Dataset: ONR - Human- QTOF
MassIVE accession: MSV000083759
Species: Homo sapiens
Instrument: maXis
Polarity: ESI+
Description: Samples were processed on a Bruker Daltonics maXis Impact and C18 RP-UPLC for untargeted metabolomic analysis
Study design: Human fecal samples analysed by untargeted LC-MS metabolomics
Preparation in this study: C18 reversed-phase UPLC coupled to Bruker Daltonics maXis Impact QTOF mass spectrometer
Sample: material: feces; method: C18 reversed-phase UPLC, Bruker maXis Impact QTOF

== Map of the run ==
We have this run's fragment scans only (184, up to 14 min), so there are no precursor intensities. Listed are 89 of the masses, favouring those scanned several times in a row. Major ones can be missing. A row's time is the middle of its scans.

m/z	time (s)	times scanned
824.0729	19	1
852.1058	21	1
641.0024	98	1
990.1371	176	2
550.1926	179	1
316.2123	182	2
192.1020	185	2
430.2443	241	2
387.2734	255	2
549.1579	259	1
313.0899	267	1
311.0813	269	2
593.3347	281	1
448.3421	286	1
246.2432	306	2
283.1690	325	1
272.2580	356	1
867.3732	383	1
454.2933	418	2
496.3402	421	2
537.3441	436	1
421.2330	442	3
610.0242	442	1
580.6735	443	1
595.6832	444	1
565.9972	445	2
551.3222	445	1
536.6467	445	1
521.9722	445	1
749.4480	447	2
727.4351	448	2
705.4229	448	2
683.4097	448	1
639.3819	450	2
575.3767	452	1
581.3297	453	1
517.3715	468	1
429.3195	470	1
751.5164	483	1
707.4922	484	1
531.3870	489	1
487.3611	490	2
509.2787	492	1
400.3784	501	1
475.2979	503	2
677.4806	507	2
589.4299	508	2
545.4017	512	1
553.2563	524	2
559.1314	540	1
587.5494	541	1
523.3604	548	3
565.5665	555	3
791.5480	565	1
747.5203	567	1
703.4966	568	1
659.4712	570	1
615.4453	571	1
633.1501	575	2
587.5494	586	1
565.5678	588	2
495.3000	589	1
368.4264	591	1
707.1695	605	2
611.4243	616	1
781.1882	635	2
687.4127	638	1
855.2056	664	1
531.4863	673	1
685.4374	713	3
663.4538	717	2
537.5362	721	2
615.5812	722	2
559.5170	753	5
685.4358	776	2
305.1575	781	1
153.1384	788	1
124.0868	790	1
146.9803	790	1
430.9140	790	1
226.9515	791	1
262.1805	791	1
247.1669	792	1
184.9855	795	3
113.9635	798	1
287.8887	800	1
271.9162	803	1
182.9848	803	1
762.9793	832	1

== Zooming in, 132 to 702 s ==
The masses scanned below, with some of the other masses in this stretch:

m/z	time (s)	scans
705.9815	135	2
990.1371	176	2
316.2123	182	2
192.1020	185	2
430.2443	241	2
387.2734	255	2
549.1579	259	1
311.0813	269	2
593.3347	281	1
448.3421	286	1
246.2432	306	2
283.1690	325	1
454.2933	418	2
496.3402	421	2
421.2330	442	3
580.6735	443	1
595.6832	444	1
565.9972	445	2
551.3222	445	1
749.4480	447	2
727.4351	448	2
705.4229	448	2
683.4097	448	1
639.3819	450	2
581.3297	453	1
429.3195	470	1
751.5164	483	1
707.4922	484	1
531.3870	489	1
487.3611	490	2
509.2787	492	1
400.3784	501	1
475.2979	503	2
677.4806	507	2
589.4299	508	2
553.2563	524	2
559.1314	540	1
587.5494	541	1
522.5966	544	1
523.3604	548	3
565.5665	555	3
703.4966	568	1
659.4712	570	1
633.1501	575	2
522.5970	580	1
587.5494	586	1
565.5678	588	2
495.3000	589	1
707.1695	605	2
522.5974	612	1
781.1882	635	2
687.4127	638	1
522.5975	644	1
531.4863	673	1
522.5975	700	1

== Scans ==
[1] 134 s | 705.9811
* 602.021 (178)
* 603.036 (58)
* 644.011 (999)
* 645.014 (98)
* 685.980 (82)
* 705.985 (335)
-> Unknown.

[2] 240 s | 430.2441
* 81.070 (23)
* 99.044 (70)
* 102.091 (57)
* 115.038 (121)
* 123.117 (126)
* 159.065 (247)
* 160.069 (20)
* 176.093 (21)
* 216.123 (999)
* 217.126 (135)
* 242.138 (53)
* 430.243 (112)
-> [M+H]+ of C21H35NO8, probably COC(=O)CCC(=O)OCCN1C(C)(C)CC(OC(=O)CCC(=O)OC)CC1(C)C. Confidence 0.78.
Candidates for C21H35NO8 [M+H]+, with the chance of each: COC(=O)CCC(=O)OCCN1C(C)(C)CC(OC(=O)CCC(=O)OC)CC1(C)C (78%) | not listed (22%)
Peaks: 99.044: C5H7O2+ | 102.091: C5H12NO+ | 115.038: C5H7O3+ (piece *C(=O)CCC(=O)OC) | 123.117: C9H15+ | 159.065: C7H11O4+ (piece *CCOC(=O)CCC(=O)OC) | 216.123: C10H18NO4+ | 242.138: C12H20NO4+ | 430.243: precursor

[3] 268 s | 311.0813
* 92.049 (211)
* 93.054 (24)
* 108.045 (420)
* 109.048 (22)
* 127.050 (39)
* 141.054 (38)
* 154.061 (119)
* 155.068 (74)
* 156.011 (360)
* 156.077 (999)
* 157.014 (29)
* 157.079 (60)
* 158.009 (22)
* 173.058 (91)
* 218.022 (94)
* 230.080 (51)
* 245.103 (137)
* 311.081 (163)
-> [M+H]+ of C12H14N4O4S, probably Sulfadimethoxine, COc1cc(NS(=O)(=O)c2ccc(N)cc2)nc(OC)n1. Confidence 0.79. Likely class: Benzene and substituted derivatives.
Candidates for C12H14N4O4S [M+H]+, with the chance of each: Sulfadimethoxine, COc1cc(NS(=O)(=O)c2ccc(N)cc2)nc(OC)n1 (79%) | sulphamoprine, COc1cc(OC)nc(NS(=O)(=O)c2ccc(N)cc2)n1 (9%) | Sulfadoxine, COc1ncnc(NS(=O)(=O)c2ccc(N)cc2)c1OC (5%) | not listed (7%)
Peaks: 92.049: C6H6N+ (piece *c1ccc(N)cc1) | 108.045: C6H6NO+ | 154.061: C6H8N3O2+ (piece *Nc1cc(OC)nc(OC)n1) | 156.011: C6H6NO2S+ (piece *S(=O)(=O)c1ccc(N)cc1) | 156.077: C6H10N3O2+ (piece *Nc1cc(OC)nc(OC)n1) | 218.022: C6H8N3O4S+ (piece *S(=O)(=O)Nc1cc(OC)nc(OC)n1) | 245.103: C12H13N4O2+ loss of H2O2S | 311.081: precursor

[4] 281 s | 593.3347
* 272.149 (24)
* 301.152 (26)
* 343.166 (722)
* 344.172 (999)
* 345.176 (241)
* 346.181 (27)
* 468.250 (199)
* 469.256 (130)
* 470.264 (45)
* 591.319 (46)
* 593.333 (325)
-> C33H45N4O6+; most likely C33H44N4O6 as [M+H]+. No structure assigned. Confidence 0.73.
Candidates for C33H44N4O6 [M+H]+, with the chance of each: CCC1=C(C)C(Cc2[nH]c(C=C3N=C(CC4NC(=O)C(C)C4CC)C(C)=C3CCC(=O)O)c(CCC(=O)O)c2C)NC1=O (in silico) (16%) | not listed (84%)
Peaks: 343.166: C19H23N2O4+ | 344.172: C19H24N2O4+• | 468.250: C26H34N3O5+ | 469.256: C28H37O6+ | 470.264: C26H36N3O5+ | 593.333: precursor

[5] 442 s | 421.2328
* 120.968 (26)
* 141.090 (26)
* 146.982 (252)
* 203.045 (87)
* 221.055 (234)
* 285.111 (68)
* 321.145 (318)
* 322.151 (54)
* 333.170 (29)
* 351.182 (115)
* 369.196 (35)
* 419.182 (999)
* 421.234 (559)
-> Ion formula C18H39NaO7P+; adduct and structure open. This scan alone may not settle the call.

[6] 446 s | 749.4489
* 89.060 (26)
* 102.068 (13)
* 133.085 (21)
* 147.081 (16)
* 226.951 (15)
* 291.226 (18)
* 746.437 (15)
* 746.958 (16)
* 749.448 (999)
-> Tentative composition C41H65O12+. This scan alone may not settle the call. Confidence 0.82.
Peaks: 147.081: C10H11O+ | 749.448: precursor

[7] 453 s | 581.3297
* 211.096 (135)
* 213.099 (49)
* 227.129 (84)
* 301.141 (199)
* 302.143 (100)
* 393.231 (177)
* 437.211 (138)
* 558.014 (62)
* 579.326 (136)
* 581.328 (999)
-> Ion formula C29H50NaO10+; adduct and structure open. This scan alone may not settle the call.

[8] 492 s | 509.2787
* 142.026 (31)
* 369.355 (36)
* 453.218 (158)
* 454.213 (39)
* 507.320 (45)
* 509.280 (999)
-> Tentatively CC(C)(C)c1cc2c(c(C(C)(C)C)c1)OP(=O)(O)Oc1c(cc(C(C)(C)C)cc1C(C)(C)C)C2 (C29H43O4P, [M+Na]+). This ion alone may not settle the call. Confidence 0.52.
Peaks: 453.218: C25H35NaO4P+ loss of C4H8 | 509.280: precursor

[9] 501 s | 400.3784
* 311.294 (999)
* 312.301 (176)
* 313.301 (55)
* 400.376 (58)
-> Tentatively 2-hydroxyethyl-dimethyl-(2-octadecanoyloxyethyl)azanium, CCCCCCCCCCCCCCCCCC(=O)OCC[N+](C)(C)CCO or a related isomer (C24H50NO3, [M]+). Confidence 0.59.
Peaks: 311.294: C20H39O2+ loss of C4H11NO | 400.376: precursor

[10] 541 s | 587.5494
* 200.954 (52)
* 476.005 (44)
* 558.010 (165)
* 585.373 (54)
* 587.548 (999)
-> Ion formula C36H72N2NaO2+; adduct and structure open. This ion alone may not settle the call.

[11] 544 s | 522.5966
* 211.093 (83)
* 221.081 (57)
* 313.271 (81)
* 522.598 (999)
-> Ion formula C36H76N+; adduct and structure open.

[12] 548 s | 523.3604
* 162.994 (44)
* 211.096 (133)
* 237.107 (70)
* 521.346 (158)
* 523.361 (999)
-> Tentative composition C28H52NaO7+.

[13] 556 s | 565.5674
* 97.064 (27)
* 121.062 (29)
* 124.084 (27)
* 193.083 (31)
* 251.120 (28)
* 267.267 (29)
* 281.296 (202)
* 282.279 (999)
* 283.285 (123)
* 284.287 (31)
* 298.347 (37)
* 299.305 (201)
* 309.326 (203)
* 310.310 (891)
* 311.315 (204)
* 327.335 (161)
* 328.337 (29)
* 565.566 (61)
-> [M+H]+ of C36H72N2O2; probably N-[2-(hexadecanoylamino)ethyl]octadecanamide, CCCCCCCCCCCCCCCCCC(=O)NCCNC(=O)CCCCCCCCCCCCCCC or a near isomer. Confidence 0.73.
Peaks: 281.296: C18H37N2+ | 282.279: C18H36NO+ | 299.305: C18H39N2O+ | 309.326: C20H41N2+ | 310.310: C20H40NO+ | 327.335: C20H43N2O+ | 565.566: precursor

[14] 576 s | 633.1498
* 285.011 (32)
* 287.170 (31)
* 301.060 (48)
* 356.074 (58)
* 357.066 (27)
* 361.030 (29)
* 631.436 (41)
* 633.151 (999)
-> Reads as siloxane background ion. This scan alone may not settle the call. Confidence 0.93.

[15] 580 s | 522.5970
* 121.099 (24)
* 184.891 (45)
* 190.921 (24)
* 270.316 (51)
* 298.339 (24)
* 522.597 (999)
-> Ion formula C36H76N+; adduct and structure open.

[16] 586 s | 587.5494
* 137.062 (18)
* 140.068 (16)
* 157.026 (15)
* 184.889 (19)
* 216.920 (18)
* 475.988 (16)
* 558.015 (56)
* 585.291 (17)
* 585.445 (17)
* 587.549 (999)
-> Ion formula C36H72N2NaO2+; adduct and structure open. This ion alone may not settle the call.

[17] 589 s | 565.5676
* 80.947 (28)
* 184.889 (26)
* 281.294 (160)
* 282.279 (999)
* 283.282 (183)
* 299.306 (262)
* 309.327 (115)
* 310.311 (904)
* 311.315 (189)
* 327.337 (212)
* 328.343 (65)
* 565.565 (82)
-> [M+H]+ of C36H72N2O2; probably N-[2-(hexadecanoylamino)ethyl]octadecanamide, CCCCCCCCCCCCCCCCCC(=O)NCCNC(=O)CCCCCCCCCCCCCCC or a near isomer. Confidence 0.73.
Peaks: 281.294: C18H37N2+ | 282.279: C18H36NO+ | 299.306: C18H39N2O+ | 309.327: C20H41N2+ | 310.311: C20H40NO+ | 327.337: C20H43N2O+ | 565.565: precursor

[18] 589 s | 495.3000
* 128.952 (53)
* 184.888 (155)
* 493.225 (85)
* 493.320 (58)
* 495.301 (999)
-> Ion formula C29H45NaO3P+; adduct and structure open. This ion alone may not settle the call.

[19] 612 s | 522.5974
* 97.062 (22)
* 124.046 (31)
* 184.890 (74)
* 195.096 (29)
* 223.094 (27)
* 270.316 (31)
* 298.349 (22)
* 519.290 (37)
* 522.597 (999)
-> Tentative composition C36H76N+.

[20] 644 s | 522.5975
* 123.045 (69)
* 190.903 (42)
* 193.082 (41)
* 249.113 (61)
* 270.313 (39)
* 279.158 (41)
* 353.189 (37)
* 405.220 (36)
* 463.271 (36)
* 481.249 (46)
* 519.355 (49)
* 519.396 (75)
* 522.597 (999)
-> Tentative composition C36H76N+.

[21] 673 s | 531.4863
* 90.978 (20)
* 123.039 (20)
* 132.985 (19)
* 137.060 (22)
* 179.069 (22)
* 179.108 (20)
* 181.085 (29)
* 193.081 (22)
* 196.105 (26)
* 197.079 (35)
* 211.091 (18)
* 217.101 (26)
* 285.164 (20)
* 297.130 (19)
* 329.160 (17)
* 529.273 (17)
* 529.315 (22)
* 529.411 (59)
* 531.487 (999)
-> Ion formula C32H64N2NaO2+; adduct and structure open. This ion alone may not settle the call.

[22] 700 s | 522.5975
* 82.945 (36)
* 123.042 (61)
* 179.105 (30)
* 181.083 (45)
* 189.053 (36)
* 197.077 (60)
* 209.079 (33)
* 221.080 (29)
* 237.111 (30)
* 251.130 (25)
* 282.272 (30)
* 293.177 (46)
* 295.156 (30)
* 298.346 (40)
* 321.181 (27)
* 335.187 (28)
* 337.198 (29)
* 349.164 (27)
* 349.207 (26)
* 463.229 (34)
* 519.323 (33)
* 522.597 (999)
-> Tentative composition C36H76N+.

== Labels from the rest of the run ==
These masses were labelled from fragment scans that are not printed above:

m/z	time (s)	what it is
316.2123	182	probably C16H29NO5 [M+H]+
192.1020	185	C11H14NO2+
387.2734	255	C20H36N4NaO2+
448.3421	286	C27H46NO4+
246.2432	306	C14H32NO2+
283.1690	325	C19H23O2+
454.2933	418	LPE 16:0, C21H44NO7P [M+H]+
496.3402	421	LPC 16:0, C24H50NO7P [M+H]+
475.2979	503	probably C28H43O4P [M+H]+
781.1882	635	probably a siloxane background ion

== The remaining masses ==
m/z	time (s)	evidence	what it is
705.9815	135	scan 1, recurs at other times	no label (perhaps background, or a peak's tail)
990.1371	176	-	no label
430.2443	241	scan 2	likely COC(=O)CCC(=O)OCCN1C(C)(C)CC(OC(=O)CCC(=O)OC)CC1(C)C, C21H35NO8 [M+H]+, usually a lab contaminant
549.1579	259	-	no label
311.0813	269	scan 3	likely Sulfadimethoxine, C12H14N4O4S [M+H]+, often an added standard
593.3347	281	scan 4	probably C33H44N4O6 [M+H]+
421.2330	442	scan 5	probably C18H39NaO7P+
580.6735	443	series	probably an ethoxylated polymer, in a series 44.026 Da apart in neutral mass
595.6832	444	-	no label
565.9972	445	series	probably an ethoxylated polymer, in a series 44.026 Da apart in neutral mass
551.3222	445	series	probably an ethoxylated polymer, in a series 44.026 Da apart in neutral mass
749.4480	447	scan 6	tentatively C41H65O12+
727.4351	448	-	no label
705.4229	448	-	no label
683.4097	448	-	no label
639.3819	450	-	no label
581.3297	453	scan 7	probably C29H50NaO10+
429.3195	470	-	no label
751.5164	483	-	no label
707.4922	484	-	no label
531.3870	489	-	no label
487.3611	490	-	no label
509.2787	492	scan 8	tentatively CC(C)(C)c1cc2c(c(C(C)(C)C)c1)OP(=O)(O)Oc1c(cc(C(C)(C)C)cc1C(C)(C)C)C2, C29H43O4P [M+Na]+, usually a lab contaminant
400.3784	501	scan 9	tentatively 2-hydroxyethyl-dimethyl-(2-octadecanoyloxyethyl)azanium or an isomer, C24H50NO3 [M]+, usually a lab contaminant
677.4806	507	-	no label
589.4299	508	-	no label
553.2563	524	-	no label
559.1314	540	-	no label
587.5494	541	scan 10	probably C36H72N2NaO2+
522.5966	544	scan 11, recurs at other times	probably C36H76N+ (perhaps background, or a peak's tail)
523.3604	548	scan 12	tentatively C28H52NaO7+
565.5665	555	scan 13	likely N-[2-(hexadecanoylamino)ethyl]octadecanamide or an isomer, C36H72N2O2 [M+H]+, usually a lab contaminant
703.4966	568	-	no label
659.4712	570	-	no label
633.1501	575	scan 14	probably a siloxane background ion
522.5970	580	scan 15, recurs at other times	probably C36H76N+ (perhaps background, or a peak's tail)
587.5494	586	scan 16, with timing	probably [M+Na]+ of the molecule that gives 565.5678 (likely N-[2-(hexadecanoylamino)ethyl]octadecanamide or an isomer), usually a lab contaminant
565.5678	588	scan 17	likely N-[2-(hexadecanoylamino)ethyl]octadecanamide or an isomer, C36H72N2O2 [M+H]+, usually a lab contaminant
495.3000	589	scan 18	probably C29H45NaO3P+
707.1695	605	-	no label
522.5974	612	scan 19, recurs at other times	tentatively C36H76N+ (perhaps background, or a peak's tail)
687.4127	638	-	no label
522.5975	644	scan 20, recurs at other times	tentatively C36H76N+ (perhaps background, or a peak's tail)
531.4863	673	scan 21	probably C32H64N2NaO2+
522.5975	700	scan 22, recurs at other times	tentatively C36H76N+ (perhaps background, or a peak's tail)

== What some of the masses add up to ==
- At 588 s, 2 masses probably come from one molecule, likely N-[2-(hexadecanoylamino)ethyl]octadecanamide or an isomer (C36H72N2O2), usually a lab contaminant: 565.5678 [M+H]+ and 587.5494 [M+Na]+.